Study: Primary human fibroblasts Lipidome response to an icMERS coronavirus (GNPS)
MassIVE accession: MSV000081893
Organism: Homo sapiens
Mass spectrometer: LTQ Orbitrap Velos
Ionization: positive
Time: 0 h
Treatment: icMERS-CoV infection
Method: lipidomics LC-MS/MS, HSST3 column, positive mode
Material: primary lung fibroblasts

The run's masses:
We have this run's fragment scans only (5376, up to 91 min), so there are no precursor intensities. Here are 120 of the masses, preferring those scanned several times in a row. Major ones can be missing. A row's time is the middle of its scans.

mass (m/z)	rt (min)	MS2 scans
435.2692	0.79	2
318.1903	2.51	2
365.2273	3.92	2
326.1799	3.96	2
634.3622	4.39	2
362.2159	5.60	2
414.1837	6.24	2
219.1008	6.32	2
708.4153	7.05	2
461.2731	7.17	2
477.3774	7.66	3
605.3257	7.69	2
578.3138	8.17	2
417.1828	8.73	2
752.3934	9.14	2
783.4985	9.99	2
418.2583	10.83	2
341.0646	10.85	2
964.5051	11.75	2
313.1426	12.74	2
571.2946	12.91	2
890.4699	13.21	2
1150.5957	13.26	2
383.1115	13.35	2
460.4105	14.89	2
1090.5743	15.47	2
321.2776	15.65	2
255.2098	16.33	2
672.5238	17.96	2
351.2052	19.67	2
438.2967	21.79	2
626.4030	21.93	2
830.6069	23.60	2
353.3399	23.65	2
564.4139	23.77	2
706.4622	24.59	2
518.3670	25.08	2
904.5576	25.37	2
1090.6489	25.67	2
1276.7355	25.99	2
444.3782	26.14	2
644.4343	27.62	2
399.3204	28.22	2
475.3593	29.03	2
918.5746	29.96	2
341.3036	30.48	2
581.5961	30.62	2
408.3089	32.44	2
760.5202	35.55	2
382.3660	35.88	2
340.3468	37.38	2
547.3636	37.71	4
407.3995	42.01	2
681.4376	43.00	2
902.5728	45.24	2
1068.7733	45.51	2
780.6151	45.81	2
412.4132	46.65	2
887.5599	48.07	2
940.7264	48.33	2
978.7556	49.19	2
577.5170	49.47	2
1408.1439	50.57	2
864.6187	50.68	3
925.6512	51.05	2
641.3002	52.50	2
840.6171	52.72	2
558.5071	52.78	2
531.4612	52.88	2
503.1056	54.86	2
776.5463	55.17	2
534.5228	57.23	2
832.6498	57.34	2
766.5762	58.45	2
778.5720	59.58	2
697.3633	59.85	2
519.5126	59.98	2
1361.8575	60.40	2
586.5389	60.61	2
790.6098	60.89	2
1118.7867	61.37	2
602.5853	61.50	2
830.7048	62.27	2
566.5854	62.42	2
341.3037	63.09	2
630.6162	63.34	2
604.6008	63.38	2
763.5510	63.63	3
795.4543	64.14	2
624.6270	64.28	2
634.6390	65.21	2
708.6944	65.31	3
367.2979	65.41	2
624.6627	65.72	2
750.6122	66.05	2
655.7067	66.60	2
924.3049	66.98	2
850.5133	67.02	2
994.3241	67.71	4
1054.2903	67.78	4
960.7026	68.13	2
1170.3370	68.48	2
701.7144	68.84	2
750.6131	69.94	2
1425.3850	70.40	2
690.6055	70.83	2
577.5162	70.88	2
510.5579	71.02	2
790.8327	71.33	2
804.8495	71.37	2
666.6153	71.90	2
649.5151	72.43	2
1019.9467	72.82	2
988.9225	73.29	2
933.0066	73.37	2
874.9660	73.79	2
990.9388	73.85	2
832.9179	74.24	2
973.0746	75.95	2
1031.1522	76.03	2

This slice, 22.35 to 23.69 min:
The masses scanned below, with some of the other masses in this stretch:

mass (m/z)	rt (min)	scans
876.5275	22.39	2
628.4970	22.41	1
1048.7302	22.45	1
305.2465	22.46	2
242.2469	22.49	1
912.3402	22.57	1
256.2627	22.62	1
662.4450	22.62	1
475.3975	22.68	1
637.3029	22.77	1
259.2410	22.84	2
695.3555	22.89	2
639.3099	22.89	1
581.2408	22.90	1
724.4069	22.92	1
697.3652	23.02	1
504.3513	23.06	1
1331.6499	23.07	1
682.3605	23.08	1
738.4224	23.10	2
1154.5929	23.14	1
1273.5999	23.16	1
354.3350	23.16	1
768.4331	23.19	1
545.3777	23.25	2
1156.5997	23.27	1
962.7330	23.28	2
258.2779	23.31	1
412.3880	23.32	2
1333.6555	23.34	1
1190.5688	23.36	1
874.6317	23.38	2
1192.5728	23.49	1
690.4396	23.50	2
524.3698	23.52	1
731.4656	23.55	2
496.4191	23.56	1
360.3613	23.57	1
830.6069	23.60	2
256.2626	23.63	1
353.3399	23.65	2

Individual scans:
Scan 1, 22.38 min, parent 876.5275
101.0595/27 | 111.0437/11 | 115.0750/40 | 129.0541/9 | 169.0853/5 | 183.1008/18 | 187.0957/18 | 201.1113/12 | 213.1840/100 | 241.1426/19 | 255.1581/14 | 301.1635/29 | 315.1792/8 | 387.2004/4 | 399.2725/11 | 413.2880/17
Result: Small ions: 129.0541 C6H9O3+, 115.0750 C6H11O2+, 111.0437 C6H7O2+, 101.0595 C5H9O2+. No formula scored well. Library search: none.

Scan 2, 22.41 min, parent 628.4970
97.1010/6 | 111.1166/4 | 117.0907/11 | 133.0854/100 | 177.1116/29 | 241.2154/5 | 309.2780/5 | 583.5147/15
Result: Fragment formulas: 177.1116 C8H17O4+, 133.0854 C6H13O3+, 117.0907 C6H13O2+. Likely formula C32H66O10 ([M+NH4]+, ion C32H70NO10+). Estimated probability 0.98. Class: Organooxygen compounds.

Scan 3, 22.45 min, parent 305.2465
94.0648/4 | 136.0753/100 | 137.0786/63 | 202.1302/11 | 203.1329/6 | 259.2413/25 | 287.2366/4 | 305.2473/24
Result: Losses from the precursor: CH2O2 to 259.2413. Fragment formulas: 287.2366 C20H31O+, 259.2413 C19H31+. Best ion formula, uncertain: C20H33O2+. Some main peaks are unassigned, so the spectrum may be mixed.

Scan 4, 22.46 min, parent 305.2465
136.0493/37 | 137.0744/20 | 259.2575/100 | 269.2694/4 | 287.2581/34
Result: Best ion formula, uncertain: C20H33O2+. A better scan would help confirm this. Some main peaks are unassigned, so the spectrum may be mixed.

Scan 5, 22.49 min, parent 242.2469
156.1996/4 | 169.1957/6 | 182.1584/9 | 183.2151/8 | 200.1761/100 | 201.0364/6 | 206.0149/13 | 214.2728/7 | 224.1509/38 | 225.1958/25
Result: Best ion formula, uncertain: C15H32NO+. A better scan would help confirm this. Some main peaks are unassigned, so the spectrum may be mixed.

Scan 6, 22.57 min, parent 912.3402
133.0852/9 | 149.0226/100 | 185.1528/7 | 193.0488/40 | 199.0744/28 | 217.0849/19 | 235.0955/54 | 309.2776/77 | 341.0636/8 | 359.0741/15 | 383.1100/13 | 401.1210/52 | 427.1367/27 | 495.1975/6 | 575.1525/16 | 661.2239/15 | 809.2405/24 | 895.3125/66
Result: Losses from the precursor: NH3 to 895.3125. Likely formula C49H50O16 ([M+NH4]+, ion C49H54NO16+). Estimated probability 0.84.

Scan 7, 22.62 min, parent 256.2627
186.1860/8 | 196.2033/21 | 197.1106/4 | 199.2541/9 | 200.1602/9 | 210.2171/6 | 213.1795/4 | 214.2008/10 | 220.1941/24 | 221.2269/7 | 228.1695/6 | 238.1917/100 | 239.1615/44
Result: Best ion formula, uncertain: C16H34NO+. Some main peaks are unassigned, so the spectrum may be mixed.

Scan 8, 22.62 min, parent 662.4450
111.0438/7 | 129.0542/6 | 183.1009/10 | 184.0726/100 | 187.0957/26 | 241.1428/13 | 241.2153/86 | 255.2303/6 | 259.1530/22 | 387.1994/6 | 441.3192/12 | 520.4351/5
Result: Small ions: 129.0542 C6H9O3+, 111.0438 C6H7O2+. No formula scored well. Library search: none.

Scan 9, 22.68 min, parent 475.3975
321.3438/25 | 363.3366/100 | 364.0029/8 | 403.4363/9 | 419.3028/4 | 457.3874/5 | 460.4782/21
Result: Ranked ion formulas (unconfirmed): C28H51N4O2+, score 0.26. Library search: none.

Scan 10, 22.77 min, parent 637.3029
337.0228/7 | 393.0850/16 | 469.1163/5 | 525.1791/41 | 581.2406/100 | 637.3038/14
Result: Losses from the precursor: C4H8 to 581.2406. Ranked ion formulas (unconfirmed): C27H50NaO15+, score 0.40. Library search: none.

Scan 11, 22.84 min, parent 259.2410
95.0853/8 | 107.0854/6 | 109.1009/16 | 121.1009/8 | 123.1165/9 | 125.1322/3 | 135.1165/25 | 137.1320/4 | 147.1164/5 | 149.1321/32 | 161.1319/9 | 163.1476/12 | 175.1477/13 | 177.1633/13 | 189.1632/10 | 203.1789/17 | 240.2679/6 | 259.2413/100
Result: Fragments: 203.1789 C15H23+, 149.1321 C11H17+, 135.1165 C10H15+, 109.1009 C8H13+. The ion is C19H31+. Estimated probability 1.00.

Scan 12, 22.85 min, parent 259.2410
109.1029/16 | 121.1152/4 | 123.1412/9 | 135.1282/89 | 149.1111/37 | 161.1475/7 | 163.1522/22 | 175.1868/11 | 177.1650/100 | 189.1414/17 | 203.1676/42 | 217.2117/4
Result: The ion is C19H31+. A better scan would help confirm this. Some main peaks are unassigned, so the spectrum may be mixed.

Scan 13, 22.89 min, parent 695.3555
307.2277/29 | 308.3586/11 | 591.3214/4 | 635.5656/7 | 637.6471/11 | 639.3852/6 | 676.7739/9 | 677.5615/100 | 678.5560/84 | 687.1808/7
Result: Best ion formula, uncertain: C35H57N2O8P2+. This ion alone may not settle the call. Some main peaks are unassigned, so the spectrum may be mixed.

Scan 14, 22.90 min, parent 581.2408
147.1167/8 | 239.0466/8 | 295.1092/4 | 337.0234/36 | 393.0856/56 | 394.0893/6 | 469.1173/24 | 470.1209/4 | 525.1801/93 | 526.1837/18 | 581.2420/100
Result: Losses from the precursor: C4H8 to 525.1801. Small ions: 147.1167 C11H15+. No formula scored well. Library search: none.

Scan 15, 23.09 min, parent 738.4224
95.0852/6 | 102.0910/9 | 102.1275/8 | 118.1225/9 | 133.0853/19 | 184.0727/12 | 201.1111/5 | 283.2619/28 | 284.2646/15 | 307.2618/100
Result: Small ions: 118.1225 C6H16NO+, 102.1275 C6H16N+, 102.0910 C5H12NO+, 95.0852 C7H11+. Ranked ion formulas (unconfirmed): C35H64NO15+, score 0.20. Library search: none.

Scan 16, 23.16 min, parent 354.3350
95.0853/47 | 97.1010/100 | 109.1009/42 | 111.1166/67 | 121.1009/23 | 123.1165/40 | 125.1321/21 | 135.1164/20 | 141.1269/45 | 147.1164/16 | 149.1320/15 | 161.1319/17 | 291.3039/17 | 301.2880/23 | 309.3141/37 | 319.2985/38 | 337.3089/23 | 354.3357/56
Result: Assigned ions: 111.1166 C8H15+, 97.1010 C7H13+. The ion is C22H44NO2+. Estimated probability 0.99.

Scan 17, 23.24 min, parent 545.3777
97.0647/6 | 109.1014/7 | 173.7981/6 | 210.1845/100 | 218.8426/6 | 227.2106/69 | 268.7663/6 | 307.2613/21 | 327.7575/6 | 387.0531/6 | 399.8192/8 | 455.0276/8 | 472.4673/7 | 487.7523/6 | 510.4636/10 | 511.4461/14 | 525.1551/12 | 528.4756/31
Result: Small ions: 109.1014 C8H13+, 97.0647 C6H9O+. No formula scored well. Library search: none.

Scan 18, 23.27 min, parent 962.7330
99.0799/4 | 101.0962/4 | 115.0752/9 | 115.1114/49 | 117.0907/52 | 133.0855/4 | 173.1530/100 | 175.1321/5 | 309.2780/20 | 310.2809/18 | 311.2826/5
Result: Fragment formulas: 309.2780 C20H37O2+, 175.1321 C9H19O3+, 173.1530 C10H21O2+, 117.0907 C6H13O2+, 115.1114 C7H15O+, 115.0752 C6H11O2+. Best ion formula, uncertain: C49H104NO16+. Estimated probability 0.50.
Chance of each structure for C49H100O16 [M+NH4]+: CCCCOCC(C)OCC(C)OCC(C)OCC(C)OCC(C)OCC(C)OCC(C)OCC(C)OCC(C)OCC(C)OCC(C)OCC(C)OCC(C)OCC(C)OCC(C)O (in silico) 0.13; none of these 0.87

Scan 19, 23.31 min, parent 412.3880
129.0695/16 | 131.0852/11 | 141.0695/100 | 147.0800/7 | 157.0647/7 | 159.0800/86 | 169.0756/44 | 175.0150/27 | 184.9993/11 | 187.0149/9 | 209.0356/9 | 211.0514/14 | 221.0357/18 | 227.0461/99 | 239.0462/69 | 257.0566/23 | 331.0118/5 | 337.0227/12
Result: Small ions: 141.0695 C11H9+, 131.0852 C10H11+, 129.0695 C10H9+. No formula scored well. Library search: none.

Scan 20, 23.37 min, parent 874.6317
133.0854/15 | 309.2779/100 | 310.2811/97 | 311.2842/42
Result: Best ion formula, uncertain: C44H90NO15+. What was isolated is the M+2 isotope of that ion.

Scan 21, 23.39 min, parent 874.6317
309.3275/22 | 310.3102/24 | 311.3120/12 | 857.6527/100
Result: Best ion formula, uncertain: C44H90NO15+. What was isolated is the M+2 isotope of that ion.

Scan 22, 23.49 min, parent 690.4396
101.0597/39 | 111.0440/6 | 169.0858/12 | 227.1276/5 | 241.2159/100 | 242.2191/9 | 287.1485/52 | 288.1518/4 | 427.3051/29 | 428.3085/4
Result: Ranked ion formulas (unconfirmed): C35H64NO12+, score 0.72. If right, neutral C35H60O12, [M+NH4]+. Assuming C35H64NO12+: fragments: 287.1485 C14H23O6+, 241.2159 C15H29O2+. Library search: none.

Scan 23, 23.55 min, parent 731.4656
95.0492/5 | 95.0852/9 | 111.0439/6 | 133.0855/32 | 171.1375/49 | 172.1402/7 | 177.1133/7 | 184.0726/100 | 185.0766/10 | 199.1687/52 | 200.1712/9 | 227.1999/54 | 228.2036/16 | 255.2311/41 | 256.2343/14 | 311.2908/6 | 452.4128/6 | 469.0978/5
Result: Small ions: 171.1375 C10H19O2+, 133.0855 C6H13O3+, 111.0439 C6H7O2+, 95.0852 C7H11+, 95.0492 C6H7O+. No formula scored well. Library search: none.

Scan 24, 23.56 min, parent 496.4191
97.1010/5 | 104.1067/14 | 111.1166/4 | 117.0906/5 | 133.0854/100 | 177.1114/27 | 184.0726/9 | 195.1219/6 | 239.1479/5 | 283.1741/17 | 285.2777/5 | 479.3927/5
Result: Peaks explained: 283.1741 C12H27O7+, 195.1219 C8H19O5+. Likely formula C26H54O7 ([M+NH4]+, ion C26H58NO7+). Estimated probability 0.93.
Chance of each structure for C26H54O7 [M+NH4]+: 3,6,9,12,15,18-Hexaoxadotriacontan-1-ol, CCCCCCCCCCCCCCOCCOCCOCCOCCOCCOCCO 0.43; CCCCCCCCCCCCC(C)OCCOCCOCCOCCOCCOCCO (in silico) 0.07; none of these 0.50

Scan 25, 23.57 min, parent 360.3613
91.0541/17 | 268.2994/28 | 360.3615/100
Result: Assigned product ions: 268.2994 C18H38N+, 91.0541 C7H7+. [M]+ of C25H46N: Cetalkonium, CCCCCCCCCCCCCCCC[N+](C)(C)Cc1ccccc1, or an isomer much like it. Estimated probability 0.95. Class: Benzene and substituted derivatives.
Chance of each structure for C25H46N [M]+: Cetalkonium, CCCCCCCCCCCCCCCC[N+](C)(C)Cc1ccccc1 0.46; none of these 0.54

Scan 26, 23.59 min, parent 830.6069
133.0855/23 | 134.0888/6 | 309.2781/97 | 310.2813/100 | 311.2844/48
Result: Best ion formula, uncertain: C42H86NO14+. What was isolated is the M+2 isotope of that ion.

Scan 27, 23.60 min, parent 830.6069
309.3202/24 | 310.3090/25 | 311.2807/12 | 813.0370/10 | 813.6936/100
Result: Best ion formula, uncertain: C42H86NO14+. What was isolated is the M+2 isotope of that ion.

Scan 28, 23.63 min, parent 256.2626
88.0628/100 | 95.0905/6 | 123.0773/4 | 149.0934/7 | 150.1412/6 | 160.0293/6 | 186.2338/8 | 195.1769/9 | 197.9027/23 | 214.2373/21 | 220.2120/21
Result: Best ion formula, uncertain: C16H34NO+. Some main peaks are unassigned, so the spectrum may be mixed.

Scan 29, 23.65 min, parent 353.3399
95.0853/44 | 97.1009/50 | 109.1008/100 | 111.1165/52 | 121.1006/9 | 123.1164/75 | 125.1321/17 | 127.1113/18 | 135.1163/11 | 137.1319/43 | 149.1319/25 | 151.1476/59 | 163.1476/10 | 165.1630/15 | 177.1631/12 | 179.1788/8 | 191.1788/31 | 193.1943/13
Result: Assigned ions: 123.1164 C9H15+, 109.1008 C8H13+. Likely formula C23H44O2 ([M+H]+, ion C23H45O2+). Estimated probability 0.93.

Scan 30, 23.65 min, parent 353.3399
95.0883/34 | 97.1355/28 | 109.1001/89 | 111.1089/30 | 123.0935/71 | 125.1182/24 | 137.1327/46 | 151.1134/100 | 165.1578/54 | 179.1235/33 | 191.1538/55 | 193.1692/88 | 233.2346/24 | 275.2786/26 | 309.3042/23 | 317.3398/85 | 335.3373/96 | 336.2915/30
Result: The ion is C23H45O2+. A better scan would help confirm this. Some main peaks are unassigned, so the spectrum may be mixed.

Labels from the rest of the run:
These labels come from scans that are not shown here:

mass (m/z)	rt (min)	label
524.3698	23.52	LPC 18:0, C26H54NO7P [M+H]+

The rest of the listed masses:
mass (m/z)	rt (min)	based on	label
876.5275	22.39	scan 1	unassigned
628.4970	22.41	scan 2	probably C32H66O10 [M+NH4]+
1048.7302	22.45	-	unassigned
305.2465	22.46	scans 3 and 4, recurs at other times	tentatively C20H33O2+ (the spectrum may be mixed) (perhaps background, or a peak's tail)
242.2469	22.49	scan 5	tentatively C15H32NO+ (the spectrum may be mixed)
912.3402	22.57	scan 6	probably C49H50O16 [M+NH4]+
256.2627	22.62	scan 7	tentatively C16H34NO+ (the spectrum may be mixed)
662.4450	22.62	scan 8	unassigned
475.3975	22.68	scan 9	unassigned
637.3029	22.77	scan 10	unassigned
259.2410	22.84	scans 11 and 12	C19H31+
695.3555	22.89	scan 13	tentatively C35H57N2O8P2+ (the spectrum may be mixed)
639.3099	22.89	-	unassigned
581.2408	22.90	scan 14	unassigned
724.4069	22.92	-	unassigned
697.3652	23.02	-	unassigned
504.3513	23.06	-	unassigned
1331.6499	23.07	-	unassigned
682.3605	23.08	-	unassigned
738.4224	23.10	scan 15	unassigned
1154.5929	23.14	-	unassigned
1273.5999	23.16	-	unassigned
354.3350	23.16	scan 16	C22H44NO2+
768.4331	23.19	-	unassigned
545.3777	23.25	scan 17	unassigned
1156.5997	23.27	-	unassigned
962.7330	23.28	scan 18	tentatively C49H104NO16+
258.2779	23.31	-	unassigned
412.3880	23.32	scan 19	unassigned
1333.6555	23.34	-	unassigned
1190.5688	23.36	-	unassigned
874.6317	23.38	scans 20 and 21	perhaps an isotope peak of C44H90NO15+
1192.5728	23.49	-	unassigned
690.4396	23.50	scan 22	unassigned
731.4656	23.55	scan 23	unassigned
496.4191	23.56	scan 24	probably C26H54O7 [M+NH4]+
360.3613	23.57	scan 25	Cetalkonium or an isomer, C25H46N [M]+, usually a lab contaminant
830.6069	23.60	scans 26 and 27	perhaps an isotope peak of C42H86NO14+
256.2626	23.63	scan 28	tentatively C16H34NO+ (the spectrum may be mixed)
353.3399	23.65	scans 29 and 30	probably C23H44O2 [M+H]+